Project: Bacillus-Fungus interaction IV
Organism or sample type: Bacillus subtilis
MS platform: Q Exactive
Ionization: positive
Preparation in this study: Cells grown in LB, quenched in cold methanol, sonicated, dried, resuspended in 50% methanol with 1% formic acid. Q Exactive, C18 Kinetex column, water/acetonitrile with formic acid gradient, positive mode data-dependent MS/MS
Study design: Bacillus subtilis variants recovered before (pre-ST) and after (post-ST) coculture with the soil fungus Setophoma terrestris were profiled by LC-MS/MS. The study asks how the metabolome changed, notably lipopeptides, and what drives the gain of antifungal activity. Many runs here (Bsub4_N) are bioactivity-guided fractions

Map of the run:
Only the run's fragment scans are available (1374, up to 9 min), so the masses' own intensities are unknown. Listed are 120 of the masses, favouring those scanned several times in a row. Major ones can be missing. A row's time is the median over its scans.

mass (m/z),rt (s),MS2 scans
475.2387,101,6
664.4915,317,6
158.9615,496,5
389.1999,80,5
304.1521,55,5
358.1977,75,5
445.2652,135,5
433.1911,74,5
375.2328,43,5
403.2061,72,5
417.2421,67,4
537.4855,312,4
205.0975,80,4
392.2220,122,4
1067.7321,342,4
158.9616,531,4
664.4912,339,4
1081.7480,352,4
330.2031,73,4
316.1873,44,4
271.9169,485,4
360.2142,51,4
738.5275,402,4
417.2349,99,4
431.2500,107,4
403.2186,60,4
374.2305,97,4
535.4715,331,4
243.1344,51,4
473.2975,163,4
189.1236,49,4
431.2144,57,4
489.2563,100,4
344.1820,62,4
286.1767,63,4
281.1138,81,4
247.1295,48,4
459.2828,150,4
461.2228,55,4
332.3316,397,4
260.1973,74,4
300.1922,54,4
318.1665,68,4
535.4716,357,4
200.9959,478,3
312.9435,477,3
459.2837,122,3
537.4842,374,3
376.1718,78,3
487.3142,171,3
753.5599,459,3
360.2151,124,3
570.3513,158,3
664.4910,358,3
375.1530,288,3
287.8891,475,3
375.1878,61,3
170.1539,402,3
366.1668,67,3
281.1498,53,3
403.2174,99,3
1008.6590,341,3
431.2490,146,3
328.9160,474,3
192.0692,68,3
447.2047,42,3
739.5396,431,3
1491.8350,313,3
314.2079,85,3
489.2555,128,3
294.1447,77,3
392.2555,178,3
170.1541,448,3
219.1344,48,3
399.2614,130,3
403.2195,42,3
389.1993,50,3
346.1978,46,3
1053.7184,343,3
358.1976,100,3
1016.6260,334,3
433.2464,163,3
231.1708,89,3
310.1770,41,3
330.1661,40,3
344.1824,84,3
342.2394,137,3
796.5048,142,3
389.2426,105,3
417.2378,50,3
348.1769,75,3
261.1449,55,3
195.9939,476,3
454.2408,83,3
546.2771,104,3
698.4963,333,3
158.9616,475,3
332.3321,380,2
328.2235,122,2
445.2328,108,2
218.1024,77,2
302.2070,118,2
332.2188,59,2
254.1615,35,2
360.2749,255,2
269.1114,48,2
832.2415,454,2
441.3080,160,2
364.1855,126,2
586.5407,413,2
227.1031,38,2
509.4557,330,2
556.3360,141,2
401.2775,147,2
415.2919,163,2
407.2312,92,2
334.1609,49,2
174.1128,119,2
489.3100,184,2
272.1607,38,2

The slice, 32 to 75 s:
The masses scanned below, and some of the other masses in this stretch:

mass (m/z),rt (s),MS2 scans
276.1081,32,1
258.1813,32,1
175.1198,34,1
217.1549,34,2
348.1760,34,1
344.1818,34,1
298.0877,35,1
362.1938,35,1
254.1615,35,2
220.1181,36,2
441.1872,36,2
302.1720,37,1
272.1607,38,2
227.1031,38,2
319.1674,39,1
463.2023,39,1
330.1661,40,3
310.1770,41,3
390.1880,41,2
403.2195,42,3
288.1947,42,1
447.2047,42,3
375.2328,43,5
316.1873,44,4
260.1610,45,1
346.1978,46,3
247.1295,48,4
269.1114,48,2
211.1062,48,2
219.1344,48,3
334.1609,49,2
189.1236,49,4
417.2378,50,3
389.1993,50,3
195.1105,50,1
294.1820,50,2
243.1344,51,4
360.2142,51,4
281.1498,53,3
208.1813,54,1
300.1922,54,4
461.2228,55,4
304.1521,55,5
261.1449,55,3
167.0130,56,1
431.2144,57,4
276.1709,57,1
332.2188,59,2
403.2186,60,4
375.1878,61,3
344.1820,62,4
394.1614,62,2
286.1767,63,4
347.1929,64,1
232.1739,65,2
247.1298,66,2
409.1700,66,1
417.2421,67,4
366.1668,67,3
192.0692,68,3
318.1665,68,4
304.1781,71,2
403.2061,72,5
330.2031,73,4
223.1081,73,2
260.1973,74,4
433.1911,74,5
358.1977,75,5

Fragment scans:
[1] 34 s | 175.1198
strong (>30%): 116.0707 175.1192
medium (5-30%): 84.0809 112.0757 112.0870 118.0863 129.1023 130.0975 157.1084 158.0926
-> Ion formula C6H15N4O2+; adduct and structure open. Estimated probability 1.00. Likely class: Carboxylic acids and derivatives.
Peaks:
m/z 175.1192 precursor
m/z 158.0926 C6H12N3O2+ loss of NH3
m/z 157.1084 C6H13N4O+ loss of H2O
m/z 130.0975 C5H12N3O+ loss of CH3NO
m/z 118.0863 C5H12NO2+ loss of CH3N3
m/z 116.0707 C5H10NO2+ loss of CH5N3
m/z 112.0870 C5H10N3+ loss of CH5NO2
m/z 84.0809 C5H10N+ loss of CH5N3O2

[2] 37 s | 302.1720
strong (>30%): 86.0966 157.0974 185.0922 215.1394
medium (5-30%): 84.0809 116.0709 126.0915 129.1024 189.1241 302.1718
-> Ion C13H24N3O5+, likely [M+H]+ of C13H23N3O5; structure open. Estimated probability 0.99.
Peaks:
m/z 302.1718 precursor
m/z 215.1394 C10H19N2O3+ loss of C3H5NO2
m/z 189.1241 C8H17N2O3+
m/z 185.0922 C8H13N2O3+
m/z 157.0974 C7H13N2O2+
m/z 129.1024 C6H13N2O+
m/z 126.0915 C7H12NO+
m/z 116.0709 C5H10NO2+
m/z 86.0966 C5H12N+
m/z 84.0809 C5H10N+

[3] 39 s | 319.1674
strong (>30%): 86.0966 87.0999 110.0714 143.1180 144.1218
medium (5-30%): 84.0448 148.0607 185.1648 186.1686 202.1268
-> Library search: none. No formula scored well. By mass alone: 148.0607 C5H10NO4+, 143.1180 C7H15N2O+, 110.0714 C5H8N3+, 86.0966 C5H12N+, 84.0448 C4H6NO+. Often a marker: 110.0714 (histidine immonium), 86.0966 (leucine or isoleucine immonium); isomers are possible.

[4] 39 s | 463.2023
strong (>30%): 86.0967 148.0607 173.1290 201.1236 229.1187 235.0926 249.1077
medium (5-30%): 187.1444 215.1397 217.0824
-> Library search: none. No formula scored well. By mass alone: 173.1290 C8H17N2O2+, 148.0607 C5H10NO4+, 86.0967 C5H12N+. Often a marker: 86.0967 (leucine or isoleucine immonium); isomers are possible.

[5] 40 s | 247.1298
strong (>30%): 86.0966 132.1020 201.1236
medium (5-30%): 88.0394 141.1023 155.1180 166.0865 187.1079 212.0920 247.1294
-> Level 2: aspartylleucine | C10H18N2O5 | [M+H]+ | CC(C)CC(NC(=O)C(N)CC(=O)O)C(=O)O Stereochemistry is not determined. (Carboxylic acids and derivatives).
Peaks:
m/z 247.1294 precursor
m/z 212.0920 C10H14NO4+ loss of H2O + NH3
m/z 201.1236 C9H17N2O3+ loss of CH2O2
m/z 187.1079 C8H15N2O3+ loss of C2H4O2
m/z 166.0865 C9H12NO2+
m/z 155.1180 C8H15N2O+ loss of C2H4O4
m/z 141.1023 C7H13N2O+
m/z 132.1020 C6H14NO2+
m/z 88.0394 C3H6NO2+
m/z 86.0966 C5H12N+

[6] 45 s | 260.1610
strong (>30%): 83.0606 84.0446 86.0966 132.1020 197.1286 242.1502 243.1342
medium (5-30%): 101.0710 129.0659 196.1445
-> Ion C11H22N3O4+, likely [M+H]+ of C11H21N3O4; structure open. Estimated probability 0.99. Likely class: Carboxylic acids and derivatives.
Ranked candidates for C11H21N3O4 [M+H]+:
Gln-Ile, CCC(C)C(NC(=O)C(N)CCC(N)=O)C(=O)O, p=0.10
Gln-Leu, CC(C)CC(NC(=O)C(N)CCC(N)=O)C(=O)O, p=0.06
not listed, p=0.84
Peaks:
m/z 243.1342 C11H19N2O4+ loss of NH3
m/z 242.1502 C11H20N3O3+ loss of H2O
m/z 197.1286 C10H17N2O2+ loss of CH5NO2
m/z 196.1445 C10H18N3O+ loss of CH2O2 + H2O
m/z 132.1020 C6H14NO2+
m/z 129.0659 C5H9N2O2+
m/z 101.0710 C4H9N2O+
m/z 86.0966 C5H12N+
m/z 84.0446 C4H6NO+
m/z 83.0606 C4H7N2+

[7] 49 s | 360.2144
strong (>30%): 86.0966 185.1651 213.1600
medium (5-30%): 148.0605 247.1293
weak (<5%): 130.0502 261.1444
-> Ion C16H30N3O6+, likely [M+H]+ of C16H29N3O6; structure open. Estimated probability 1.00. Likely class: Polypeptides.
Ranked candidates for C16H29N3O6 [M+H]+:
Leu-Val-Glu, CC(C)CC(N)C(=O)NC(C(=O)NC(CCC(=O)O)C(=O)O)C(C)C, p=0.18
Ile-Val-Glu, CCC(C)C(N)C(=O)NC(C(=O)NC(CCC(=O)O)C(=O)O)C(C)C, p=0.09
Val-Leu-Glu, CC(C)CC(NC(=O)C(N)C(C)C)C(=O)NC(CCC(=O)O)C(=O)O, p=0.04
not listed, p=0.69
Peaks:
m/z 247.1293 C10H19N2O5+
m/z 213.1600 C11H21N2O2+
m/z 185.1651 C10H21N2O+
m/z 148.0605 C5H10NO4+
m/z 86.0966 C5H12N+

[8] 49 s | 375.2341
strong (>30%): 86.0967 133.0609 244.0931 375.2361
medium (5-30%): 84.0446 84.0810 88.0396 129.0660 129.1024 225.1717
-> Best ion formula, uncertain: C15H31N6O5+. Estimated probability 0.71.
Peaks:
m/z 375.2361 precursor
m/z 244.0931 C9H14N3O5+
m/z 225.1717 C11H21N4O+
m/z 133.0609 C4H9N2O3+
m/z 129.1024 C6H13N2O+
m/z 129.0660 C5H9N2O2+
m/z 88.0396 C3H6NO2+
m/z 86.0967 C5H12N+
m/z 84.0810 C5H10N+
m/z 84.0446 C4H6NO+

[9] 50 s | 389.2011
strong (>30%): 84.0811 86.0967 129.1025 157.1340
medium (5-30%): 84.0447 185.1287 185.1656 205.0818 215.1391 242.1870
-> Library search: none. No formula scored well. By mass alone: 157.1340 C8H17N2O+, 129.1025 C6H13N2O+, 86.0967 C5H12N+, 84.0811 C5H10N+, 84.0447 C4H6NO+. Often a marker: 86.0967 (leucine or isoleucine immonium), 84.0811 (lysine or pipecolate immonium); isomers are possible.

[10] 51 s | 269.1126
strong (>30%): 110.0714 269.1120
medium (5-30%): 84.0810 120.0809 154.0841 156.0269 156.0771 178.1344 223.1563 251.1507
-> Appears at about the same time as scan 5, and the two masses fit one molecule, C10H18N2O5, as [M+H]+ there and [M+Na]+ here. The ion is then C10H18N2NaO5+.

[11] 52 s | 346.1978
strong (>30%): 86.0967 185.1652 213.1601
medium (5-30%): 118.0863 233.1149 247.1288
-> Ion C15H28N3O6+, likely [M+H]+ of C15H27N3O6; structure open. Estimated probability 1.00. Likely class: Polypeptides.
Peaks:
m/z 247.1288 C10H19N2O5+ loss of C5H9NO
m/z 213.1601 C11H21N2O2+
m/z 185.1652 C10H21N2O+
m/z 118.0863 C5H12NO2+
m/z 86.0967 C5H12N+

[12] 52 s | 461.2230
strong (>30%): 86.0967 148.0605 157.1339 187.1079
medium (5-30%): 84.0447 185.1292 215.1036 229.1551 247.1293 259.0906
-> Ion C19H33N4O9+, likely [M+H]+ of C19H32N4O9; structure open. Estimated probability 0.99. Likely class: Polypeptides.
Peaks:
m/z 247.1293 C10H19N2O5+
m/z 229.1551 C11H21N2O3+
m/z 215.1036 C9H15N2O4+
m/z 187.1079 C8H15N2O3+
m/z 185.1292 C9H17N2O2+
m/z 157.1339 C8H17N2O+
m/z 148.0605 C5H10NO4+
m/z 86.0967 C5H12N+
m/z 84.0447 C4H6NO+

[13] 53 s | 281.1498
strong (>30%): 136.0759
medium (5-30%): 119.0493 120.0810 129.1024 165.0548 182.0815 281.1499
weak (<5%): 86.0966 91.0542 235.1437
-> Ion C14H21N2O4+, likely [M+H]+ of C14H20N2O4; structure open. Estimated probability 0.99. Likely class: Carboxylic acids and derivatives.
Ranked candidates for C14H20N2O4 [M+H]+:
Val-Tyr, CC(C)C(N)C(=O)NC(Cc1ccc(O)cc1)C(=O)O, p=0.13
2-(5-aminopentanoylamino)-3-(4-hydroxyphenyl)propanoic acid, NCCCCC(=O)NC(Cc1ccc(O)cc1)C(=O)O, p=0.09
Tyrosyl-Valine, CC(C)C(NC(=O)C(N)Cc1ccc(O)cc1)C(=O)O, p=0.06
not listed, p=0.72
Peaks:
m/z 281.1499 precursor
m/z 182.0815 C9H12NO3+ loss of C5H9NO
m/z 165.0548 C9H9O3+
m/z 136.0759 C8H10NO+
m/z 129.1024 C6H13N2O+
m/z 120.0810 C8H10N+
m/z 119.0493 C8H7O+
m/z 91.0542 C7H7+
m/z 86.0966 C5H12N+

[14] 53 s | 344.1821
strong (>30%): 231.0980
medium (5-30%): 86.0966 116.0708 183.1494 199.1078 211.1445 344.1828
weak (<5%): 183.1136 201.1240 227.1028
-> [M+H]+ of C15H25N3O6; a weak lead is Ile-Pro-Asp, CCC(C)C(N)C(=O)N1CCCC1C(=O)NC(CC(=O)O)C(=O)O or something close to it. Estimated probability 0.52.
Ranked candidates for C15H25N3O6 [M+H]+:
Ile-Pro-Asp, CCC(C)C(N)C(=O)N1CCCC1C(=O)NC(CC(=O)O)C(=O)O, p=0.16
Leu-Pro-Asp, CC(C)CC(N)C(=O)N1CCCC1C(=O)NC(CC(=O)O)C(=O)O, p=0.14
not listed, p=0.70
Peaks:
m/z 344.1828 precursor
m/z 231.0980 C9H15N2O5+
m/z 211.1445 C11H19N2O2+
m/z 199.1078 C9H15N2O3+
m/z 183.1494 C10H19N2O+
m/z 116.0708 C5H10NO2+
m/z 86.0966 C5H12N+

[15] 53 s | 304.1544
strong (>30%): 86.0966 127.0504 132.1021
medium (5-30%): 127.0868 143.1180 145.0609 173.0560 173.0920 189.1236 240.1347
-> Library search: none. No formula scored well. By mass alone: 143.1180 C7H15N2O+, 132.1021 C6H14NO2+, 127.0868 C6H11N2O+, 127.0504 C5H7N2O2+, 86.0966 C5H12N+. Often a marker: 86.0966 (leucine or isoleucine immonium); isomers are possible.

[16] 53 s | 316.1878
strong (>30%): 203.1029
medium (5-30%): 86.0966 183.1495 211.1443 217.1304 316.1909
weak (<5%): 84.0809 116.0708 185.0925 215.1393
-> [M+H]+ of C14H25N3O5; a weak lead is Ile-Pro-Ser, CCC(C)C(N)C(=O)N1CCCC1C(=O)NC(CO)C(=O)O or something close to it. Estimated probability 0.52. Likely class: Polypeptides.
Ranked candidates for C14H25N3O5 [M+H]+:
Ile-Pro-Ser, CCC(C)C(N)C(=O)N1CCCC1C(=O)NC(CO)C(=O)O, p=0.25
Leu-Pro-Ser, CC(C)CC(N)C(=O)N1CCCC1C(=O)NC(CO)C(=O)O, p=0.20
not listed, p=0.55
Peaks:
m/z 215.1393 C10H19N2O3+
m/z 211.1443 C11H19N2O2+
m/z 203.1029 C8H15N2O4+
m/z 183.1495 C10H19N2O+
m/z 86.0966 C5H12N+

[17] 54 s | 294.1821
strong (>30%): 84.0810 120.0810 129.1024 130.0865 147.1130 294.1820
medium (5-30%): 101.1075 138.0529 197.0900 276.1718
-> [M+H]+ of C15H23N3O3; probably phenylalanyllysine, NCCCCC(NC(=O)C(N)Cc1ccccc1)C(=O)O or a near isomer. Estimated probability 0.73. Likely class: Carboxylic acids and derivatives.
Peaks:
m/z 294.1820 precursor
m/z 276.1718 C15H22N3O2+ loss of H2O
m/z 147.1130 C6H15N2O2+
m/z 130.0865 C6H12NO2+
m/z 129.1024 C6H13N2O+
m/z 120.0810 C8H10N+
m/z 101.1075 C5H13N2+
m/z 84.0810 C5H10N+

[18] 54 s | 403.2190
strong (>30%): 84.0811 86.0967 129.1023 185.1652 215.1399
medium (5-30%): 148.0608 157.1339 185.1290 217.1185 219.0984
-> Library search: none. Ranked ion formulas (unconfirmed): C17H31N4O7+, score 0.53. Top candidate: [M+H]+ of C17H30N4O7. Under C17H31N4O7+: fragment formulas: 219.0984 C8H15N2O5+, 217.1185 C9H17N2O4+, 215.1399 C10H19N2O3+, 185.1652 C10H21N2O+, 185.1290 C9H17N2O2+, 157.1339 C8H17N2O+, 148.0608 C5H10NO4+, 129.1023 C6H13N2O+, 86.0967 C5H12N+, 84.0811 C5H10N+.

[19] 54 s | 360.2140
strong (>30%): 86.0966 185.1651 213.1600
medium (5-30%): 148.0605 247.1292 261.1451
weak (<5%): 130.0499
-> Ion C16H30N3O6+, likely [M+H]+ of C16H29N3O6; structure open. Estimated probability 1.00. Likely class: Polypeptides.
Ranked candidates for C16H29N3O6 [M+H]+:
Leu-Val-Glu, CC(C)CC(N)C(=O)NC(C(=O)NC(CCC(=O)O)C(=O)O)C(C)C, p=0.18
Ile-Val-Glu, CCC(C)C(N)C(=O)NC(C(=O)NC(CCC(=O)O)C(=O)O)C(C)C, p=0.09
Val-Leu-Glu, CC(C)CC(NC(=O)C(N)C(C)C)C(=O)NC(CCC(=O)O)C(=O)O, p=0.04
not listed, p=0.69
Peaks:
m/z 261.1451 C11H21N2O5+ loss of C5H9NO
m/z 247.1292 C10H19N2O5+
m/z 213.1600 C11H21N2O2+
m/z 185.1651 C10H21N2O+
m/z 148.0605 C5H10NO4+
m/z 86.0966 C5H12N+

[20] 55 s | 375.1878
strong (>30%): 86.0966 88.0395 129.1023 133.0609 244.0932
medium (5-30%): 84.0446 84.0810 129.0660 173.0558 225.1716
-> [M+H]+ of C15H26N4O7; a weak lead is Asp-Gln-Ile, CCC(C)C(NC(=O)C(CCC(N)=O)NC(=O)C(N)CC(=O)O)C(=O)O or something close to it. Estimated probability 0.51.
Peaks:
m/z 244.0932 C9H14N3O5+
m/z 225.1716 C11H21N4O+
m/z 173.0558 C6H9N2O4+
m/z 133.0609 C4H9N2O3+
m/z 129.1023 C6H13N2O+
m/z 129.0660 C5H9N2O2+
m/z 88.0395 C3H6NO2+
m/z 86.0966 C5H12N+
m/z 84.0810 C5H10N+
m/z 84.0446 C4H6NO+

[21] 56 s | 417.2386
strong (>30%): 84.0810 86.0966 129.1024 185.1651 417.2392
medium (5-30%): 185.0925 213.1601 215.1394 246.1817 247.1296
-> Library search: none. Ranked ion formulas (unconfirmed): C23H33N2O5+, score 0.89. Top candidate: [M+H]+ of C23H32N2O5. Under C23H33N2O5+: fragments: 247.1296 C10H19N2O5+, 215.1394 C10H19N2O3+, 213.1601 C11H21N2O2+, 185.1651 C10H21N2O+, 185.0925 C8H13N2O3+, 129.1024 C6H13N2O+, 86.0966 C5H12N+, 84.0810 C5H10N+.

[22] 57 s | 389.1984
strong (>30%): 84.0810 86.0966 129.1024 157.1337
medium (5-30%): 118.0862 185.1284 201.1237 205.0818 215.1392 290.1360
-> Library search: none. No formula scored well. By mass alone: 157.1337 C8H17N2O+, 129.1024 C6H13N2O+, 118.0862 C5H12NO2+, 86.0966 C5H12N+, 84.0810 C5H10N+. Often a marker: 86.0966 (leucine or isoleucine immonium), 84.0810 (lysine or pipecolate immonium); isomers are possible.

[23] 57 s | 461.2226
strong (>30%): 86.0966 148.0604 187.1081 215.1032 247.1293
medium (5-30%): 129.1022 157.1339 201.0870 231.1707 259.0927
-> Best ion formula, uncertain: C19H33N4O9+. A better scan would help confirm this. Estimated probability 0.52.
Peaks:
m/z 259.0927 C10H15N2O6+
m/z 247.1293 C10H19N2O5+
m/z 231.1707 C11H23N2O3+
m/z 215.1032 C9H15N2O4+
m/z 201.0870 C8H13N2O4+
m/z 187.1081 C8H15N2O3+
m/z 157.1339 C8H17N2O+
m/z 148.0604 C5H10NO4+
m/z 129.1022 C6H13N2O+
m/z 86.0966 C5H12N+

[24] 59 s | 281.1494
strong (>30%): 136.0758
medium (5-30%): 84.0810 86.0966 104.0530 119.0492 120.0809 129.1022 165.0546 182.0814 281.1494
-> Ion C14H21N2O4+, likely [M+H]+ of C14H20N2O4; structure open. Estimated probability 0.97. Likely class: Carboxylic acids and derivatives.
Ranked candidates for C14H20N2O4 [M+H]+:
Val-Tyr, CC(C)C(N)C(=O)NC(Cc1ccc(O)cc1)C(=O)O, p=0.13
2-(5-aminopentanoylamino)-3-(4-hydroxyphenyl)propanoic acid, NCCCCC(=O)NC(Cc1ccc(O)cc1)C(=O)O, p=0.09
Tyrosyl-Valine, CC(C)C(NC(=O)C(N)Cc1ccc(O)cc1)C(=O)O, p=0.06
not listed, p=0.72
Peaks:
m/z 281.1494 precursor
m/z 182.0814 C9H12NO3+ loss of C5H9NO
m/z 165.0546 C9H9O3+
m/z 136.0758 C8H10NO+
m/z 129.1022 C6H13N2O+
m/z 120.0809 C8H10N+
m/z 119.0492 C8H7O+
m/z 86.0966 C5H12N+
m/z 84.0810 C5H10N+

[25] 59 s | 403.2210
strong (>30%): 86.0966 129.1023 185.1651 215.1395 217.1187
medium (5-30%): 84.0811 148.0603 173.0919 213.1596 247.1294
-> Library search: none. No formula scored well. By mass alone: 173.0919 C7H13N2O3+, 129.1023 C6H13N2O+, 86.0966 C5H12N+, 84.0811 C5H10N+. Often a marker: 86.0966 (leucine or isoleucine immonium), 84.0811 (lysine or pipecolate immonium); isomers are possible.

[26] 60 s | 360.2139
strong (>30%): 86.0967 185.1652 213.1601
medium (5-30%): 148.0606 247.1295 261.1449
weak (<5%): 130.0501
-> Ion C16H30N3O6+, likely [M+H]+ of C16H29N3O6; structure open. Estimated probability 1.00. Likely class: Polypeptides.
Ranked candidates for C16H29N3O6 [M+H]+:
Leu-Val-Glu, CC(C)CC(N)C(=O)NC(C(=O)NC(CCC(=O)O)C(=O)O)C(C)C, p=0.18
Ile-Val-Glu, CCC(C)C(N)C(=O)NC(C(=O)NC(CCC(=O)O)C(=O)O)C(C)C, p=0.09
Val-Leu-Glu, CC(C)CC(NC(=O)C(N)C(C)C)C(=O)NC(CCC(=O)O)C(=O)O, p=0.04
not listed, p=0.69
Peaks:
m/z 261.1449 C11H21N2O5+ loss of C5H9NO
m/z 247.1295 C10H19N2O5+
m/z 213.1601 C11H21N2O2+
m/z 185.1652 C10H21N2O+
m/z 148.0606 C5H10NO4+
m/z 130.0501 C5H8NO3+
m/z 86.0967 C5H12N+

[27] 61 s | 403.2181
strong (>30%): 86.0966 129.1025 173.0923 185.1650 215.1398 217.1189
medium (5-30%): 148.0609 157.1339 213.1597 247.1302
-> Ion C17H31N4O7+, likely [M+H]+ of C17H30N4O7; structure open. Estimated probability 0.86. Likely class: Polypeptides. A better scan would help confirm this.
Peaks:
m/z 247.1302 C10H19N2O5+
m/z 217.1189 C9H17N2O4+
m/z 215.1398 C10H19N2O3+
m/z 213.1597 C11H21N2O2+
m/z 185.1650 C10H21N2O+
m/z 173.0923 C7H13N2O3+
m/z 157.1339 C8H17N2O+
m/z 148.0609 C5H10NO4+
m/z 129.1025 C6H13N2O+
m/z 86.0966 C5H12N+

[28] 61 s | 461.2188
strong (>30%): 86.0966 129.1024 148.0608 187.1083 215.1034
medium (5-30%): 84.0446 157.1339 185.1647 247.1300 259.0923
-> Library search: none. Ranked ion formulas (unconfirmed): C18H33N6O6S+, score 0.20. By mass alone: 157.1339 C8H17N2O+, 148.0608 C5H10NO4+, 129.1024 C6H13N2O+, 86.0966 C5H12N+, 84.0446 C4H6NO+. Often a marker: 86.0966 (leucine or isoleucine immonium), 84.0446 (glutamate or glutamine fragment); isomers are possible.

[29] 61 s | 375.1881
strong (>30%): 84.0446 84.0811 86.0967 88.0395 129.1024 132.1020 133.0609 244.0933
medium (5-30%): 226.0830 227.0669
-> [M+H]+ of C15H26N4O7; a weak lead is Asp-Gln-Ile, CCC(C)C(NC(=O)C(CCC(N)=O)NC(=O)C(N)CC(=O)O)C(=O)O or something close to it. Estimated probability 0.51.
Peaks:
m/z 244.0933 C9H14N3O5+
m/z 227.0669 C9H11N2O5+
m/z 226.0830 C9H12N3O4+
m/z 133.0609 C4H9N2O3+
m/z 132.1020 C6H14NO2+
m/z 129.1024 C6H13N2O+
m/z 88.0395 C3H6NO2+
m/z 86.0967 C5H12N+
m/z 84.0811 C5H10N+
m/z 84.0446 C4H6NO+

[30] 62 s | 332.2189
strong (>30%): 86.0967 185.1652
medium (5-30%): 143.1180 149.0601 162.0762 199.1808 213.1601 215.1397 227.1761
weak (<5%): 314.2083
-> [M+H]+ of C15H29N3O5; a weak lead is Leu-Val-Thr, CC(C)CC(N)C(=O)NC(C(=O)NC(C(=O)O)C(C)O)C(C)C or something close to it. Estimated probability 0.50. Likely class: Polypeptides.
Ranked candidates for C15H29N3O5 [M+H]+:
Leu-Val-Thr, CC(C)CC(N)C(=O)NC(C(=O)NC(C(=O)O)C(C)O)C(C)C, p=0.09
Val-Leu-Thr, CC(C)CC(NC(=O)C(N)C(C)C)C(=O)NC(C(=O)O)C(C)O, p=0.05
Ile-Val-Thr, CCC(C)C(N)C(=O)NC(C(=O)NC(C(=O)O)C(C)O)C(C)C, p=0.04
not listed, p=0.82
Peaks:
m/z 314.2083 C15H28N3O4+ loss of H2O
m/z 227.1761 C12H23N2O2+
m/z 215.1397 C10H19N2O3+
m/z 213.1601 C11H21N2O2+
m/z 199.1808 C11H23N2O+
m/z 185.1652 C10H21N2O+
m/z 162.0762 C6H12NO4+
m/z 149.0601 C9H9O2+
m/z 143.1180 C7H15N2O+
m/z 86.0967 C5H12N+

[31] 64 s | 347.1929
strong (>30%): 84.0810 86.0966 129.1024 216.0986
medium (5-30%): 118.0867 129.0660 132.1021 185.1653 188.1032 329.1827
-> Ion C14H27N4O6+, likely [M+H]+ of C14H26N4O6; structure open. Estimated probability 0.99.
Peaks:
m/z 329.1827 C14H25N4O5+ loss of H2O
m/z 216.0986 C8H14N3O4+
m/z 188.1032 C7H14N3O3+
m/z 185.1653 C10H21N2O+
m/z 132.1021 C6H14NO2+
m/z 129.1024 C6H13N2O+
m/z 129.0660 C5H9N2O2+
m/z 118.0867 C5H12NO2+
m/z 86.0966 C5H12N+
m/z 84.0810 C5H10N+

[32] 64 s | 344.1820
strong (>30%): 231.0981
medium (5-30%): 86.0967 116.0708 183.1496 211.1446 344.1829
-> [M+H]+ of C15H25N3O6; a weak lead is Ile-Pro-Asp, CCC(C)C(N)C(=O)N1CCCC1C(=O)NC(CC(=O)O)C(=O)O or something close to it. Estimated probability 0.52.
Ranked candidates for C15H25N3O6 [M+H]+:
Ile-Pro-Asp, CCC(C)C(N)C(=O)N1CCCC1C(=O)NC(CC(=O)O)C(=O)O, p=0.16
Leu-Pro-Asp, CC(C)CC(N)C(=O)N1CCCC1C(=O)NC(CC(=O)O)C(=O)O, p=0.14
not listed, p=0.70
Peaks:
m/z 344.1829 precursor
m/z 231.0981 C9H15N2O5+
m/z 211.1446 C11H19N2O2+
m/z 183.1496 C10H19N2O+
m/z 116.0708 C5H10NO2+
m/z 86.0967 C5H12N+

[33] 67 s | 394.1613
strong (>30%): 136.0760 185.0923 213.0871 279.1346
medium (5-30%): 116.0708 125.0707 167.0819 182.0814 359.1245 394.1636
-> [M+H]+ of C18H23N3O7; a weak lead is Asp-Pro-Tyr, NC(CC(=O)O)C(=O)N1CCCC1C(=O)NC(Cc1ccc(O)cc1)C(=O)O or something close to it. Estimated probability 0.66.
Peaks:
m/z 394.1636 precursor
m/z 359.1245 C18H19N2O6+ loss of H2O + NH3
m/z 279.1346 C14H19N2O4+
m/z 213.0871 C9H13N2O4+
m/z 185.0923 C8H13N2O3+
m/z 182.0814 C9H12NO3+
m/z 167.0819 C8H11N2O2+
m/z 136.0760 C8H10NO+
m/z 125.0707 C6H9N2O+
m/z 116.0708 C5H10NO2+

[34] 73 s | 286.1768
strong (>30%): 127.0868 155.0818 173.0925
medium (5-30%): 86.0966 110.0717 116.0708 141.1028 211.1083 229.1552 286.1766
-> Ion C13H24N3O4+, likely [M+H]+ of C13H23N3O4; structure open. Estimated probability 0.93. Likely class: Polypeptides.
Ranked candidates for C13H23N3O4 [M+H]+:
Gly-Pro-Leu, CC(C)CC(NC(=O)C1CCCN1C(=O)CN)C(=O)O, p=0.22
Gly-Pro-Ile, CCC(C)C(NC(=O)C1CCCN1C(=O)CN)C(=O)O, p=0.19
not listed, p=0.59
Peaks:
m/z 286.1766 precursor
m/z 229.1552 C11H21N2O3+ loss of C2H3NO
m/z 211.1083 C10H15N2O3+ loss of C3H9NO
m/z 173.0925 C7H13N2O3+
m/z 155.0818 C7H11N2O2+
m/z 141.1028 C7H13N2O+
m/z 127.0868 C6H11N2O+
m/z 116.0708 C5H10NO2+
m/z 110.0717 C5H8N3+
m/z 86.0966 C5H12N+

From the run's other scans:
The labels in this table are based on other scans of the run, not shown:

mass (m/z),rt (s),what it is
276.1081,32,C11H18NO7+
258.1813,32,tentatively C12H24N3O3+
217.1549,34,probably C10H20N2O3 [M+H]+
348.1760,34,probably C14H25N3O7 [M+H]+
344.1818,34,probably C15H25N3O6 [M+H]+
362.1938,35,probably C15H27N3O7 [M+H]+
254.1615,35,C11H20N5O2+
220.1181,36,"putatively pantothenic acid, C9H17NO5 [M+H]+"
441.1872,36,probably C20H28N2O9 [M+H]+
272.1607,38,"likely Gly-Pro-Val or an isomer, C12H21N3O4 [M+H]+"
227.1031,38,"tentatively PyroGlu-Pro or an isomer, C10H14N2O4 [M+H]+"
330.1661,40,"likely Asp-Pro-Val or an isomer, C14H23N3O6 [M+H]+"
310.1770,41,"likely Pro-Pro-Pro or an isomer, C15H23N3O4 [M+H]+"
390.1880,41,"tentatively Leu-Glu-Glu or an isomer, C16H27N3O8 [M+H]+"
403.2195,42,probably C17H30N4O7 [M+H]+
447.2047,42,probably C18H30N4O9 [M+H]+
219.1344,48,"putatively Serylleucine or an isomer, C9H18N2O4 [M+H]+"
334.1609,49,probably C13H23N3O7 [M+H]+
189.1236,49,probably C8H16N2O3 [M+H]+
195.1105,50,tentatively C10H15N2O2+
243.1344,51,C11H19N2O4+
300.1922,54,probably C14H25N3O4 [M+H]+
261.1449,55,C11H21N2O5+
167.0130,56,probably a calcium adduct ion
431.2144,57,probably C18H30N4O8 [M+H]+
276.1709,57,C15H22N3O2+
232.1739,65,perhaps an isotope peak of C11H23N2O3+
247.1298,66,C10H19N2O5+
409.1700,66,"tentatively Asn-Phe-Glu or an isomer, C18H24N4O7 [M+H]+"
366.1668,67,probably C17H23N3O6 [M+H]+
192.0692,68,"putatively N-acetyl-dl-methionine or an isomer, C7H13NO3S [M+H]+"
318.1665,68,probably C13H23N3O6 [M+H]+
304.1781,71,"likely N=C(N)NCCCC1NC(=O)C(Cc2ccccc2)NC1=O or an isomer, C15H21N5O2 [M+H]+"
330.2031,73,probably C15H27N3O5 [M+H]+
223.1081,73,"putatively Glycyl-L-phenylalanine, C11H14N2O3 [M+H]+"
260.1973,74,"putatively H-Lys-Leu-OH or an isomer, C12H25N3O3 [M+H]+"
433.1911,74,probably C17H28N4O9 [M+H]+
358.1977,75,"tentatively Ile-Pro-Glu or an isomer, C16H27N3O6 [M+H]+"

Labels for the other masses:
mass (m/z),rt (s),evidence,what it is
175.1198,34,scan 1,C6H15N4O2+
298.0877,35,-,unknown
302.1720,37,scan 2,probably C13H23N3O5 [M+H]+
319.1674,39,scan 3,unknown
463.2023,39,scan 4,unknown
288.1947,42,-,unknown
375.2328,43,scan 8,tentatively C15H31N6O5+
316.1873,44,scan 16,"tentatively Ile-Pro-Ser or an isomer, C14H25N3O5 [M+H]+"
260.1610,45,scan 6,probably C11H21N3O4 [M+H]+
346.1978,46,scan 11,probably C15H27N3O6 [M+H]+
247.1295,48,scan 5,"putatively aspartylleucine or an isomer, C10H18N2O5 [M+H]+"
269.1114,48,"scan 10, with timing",probably [M+Na]+ of the molecule that gives 247.1295 (putatively aspartylleucine or an isomer)
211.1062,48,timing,probably [M+Na]+ of the molecule that gives 189.1236 (C8H16N2O3)
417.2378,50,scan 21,unknown
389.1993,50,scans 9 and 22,unknown
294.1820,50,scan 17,"likely phenylalanyllysine or an isomer, C15H23N3O3 [M+H]+"
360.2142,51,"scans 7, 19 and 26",probably C16H29N3O6 [M+H]+
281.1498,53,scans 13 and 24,probably C14H20N2O4 [M+H]+
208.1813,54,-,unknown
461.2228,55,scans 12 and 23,probably C19H32N4O9 [M+H]+
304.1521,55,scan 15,unknown
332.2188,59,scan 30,"tentatively Leu-Val-Thr or an isomer, C15H29N3O5 [M+H]+"
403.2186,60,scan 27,probably C17H30N4O7 [M+H]+
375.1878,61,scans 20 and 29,"tentatively Asp-Gln-Ile or an isomer, C15H26N4O7 [M+H]+"
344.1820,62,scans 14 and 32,"tentatively Ile-Pro-Asp or an isomer, C15H25N3O6 [M+H]+"
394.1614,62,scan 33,"tentatively Asp-Pro-Tyr or an isomer, C18H23N3O7 [M+H]+"
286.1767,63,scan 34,probably C13H23N3O4 [M+H]+
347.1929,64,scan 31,probably C14H26N4O6 [M+H]+
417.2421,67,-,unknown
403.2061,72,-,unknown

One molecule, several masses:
- At 48 s, 2 masses probably come from one molecule, putatively aspartylleucine or an isomer (C10H18N2O5): 247.1295 [M+H]+ and 269.1114 [M+Na]+.
- At 49 s, 2 masses probably come from one molecule, C8H16N2O3: 189.1236 [M+H]+ and 211.1062 [M+Na]+.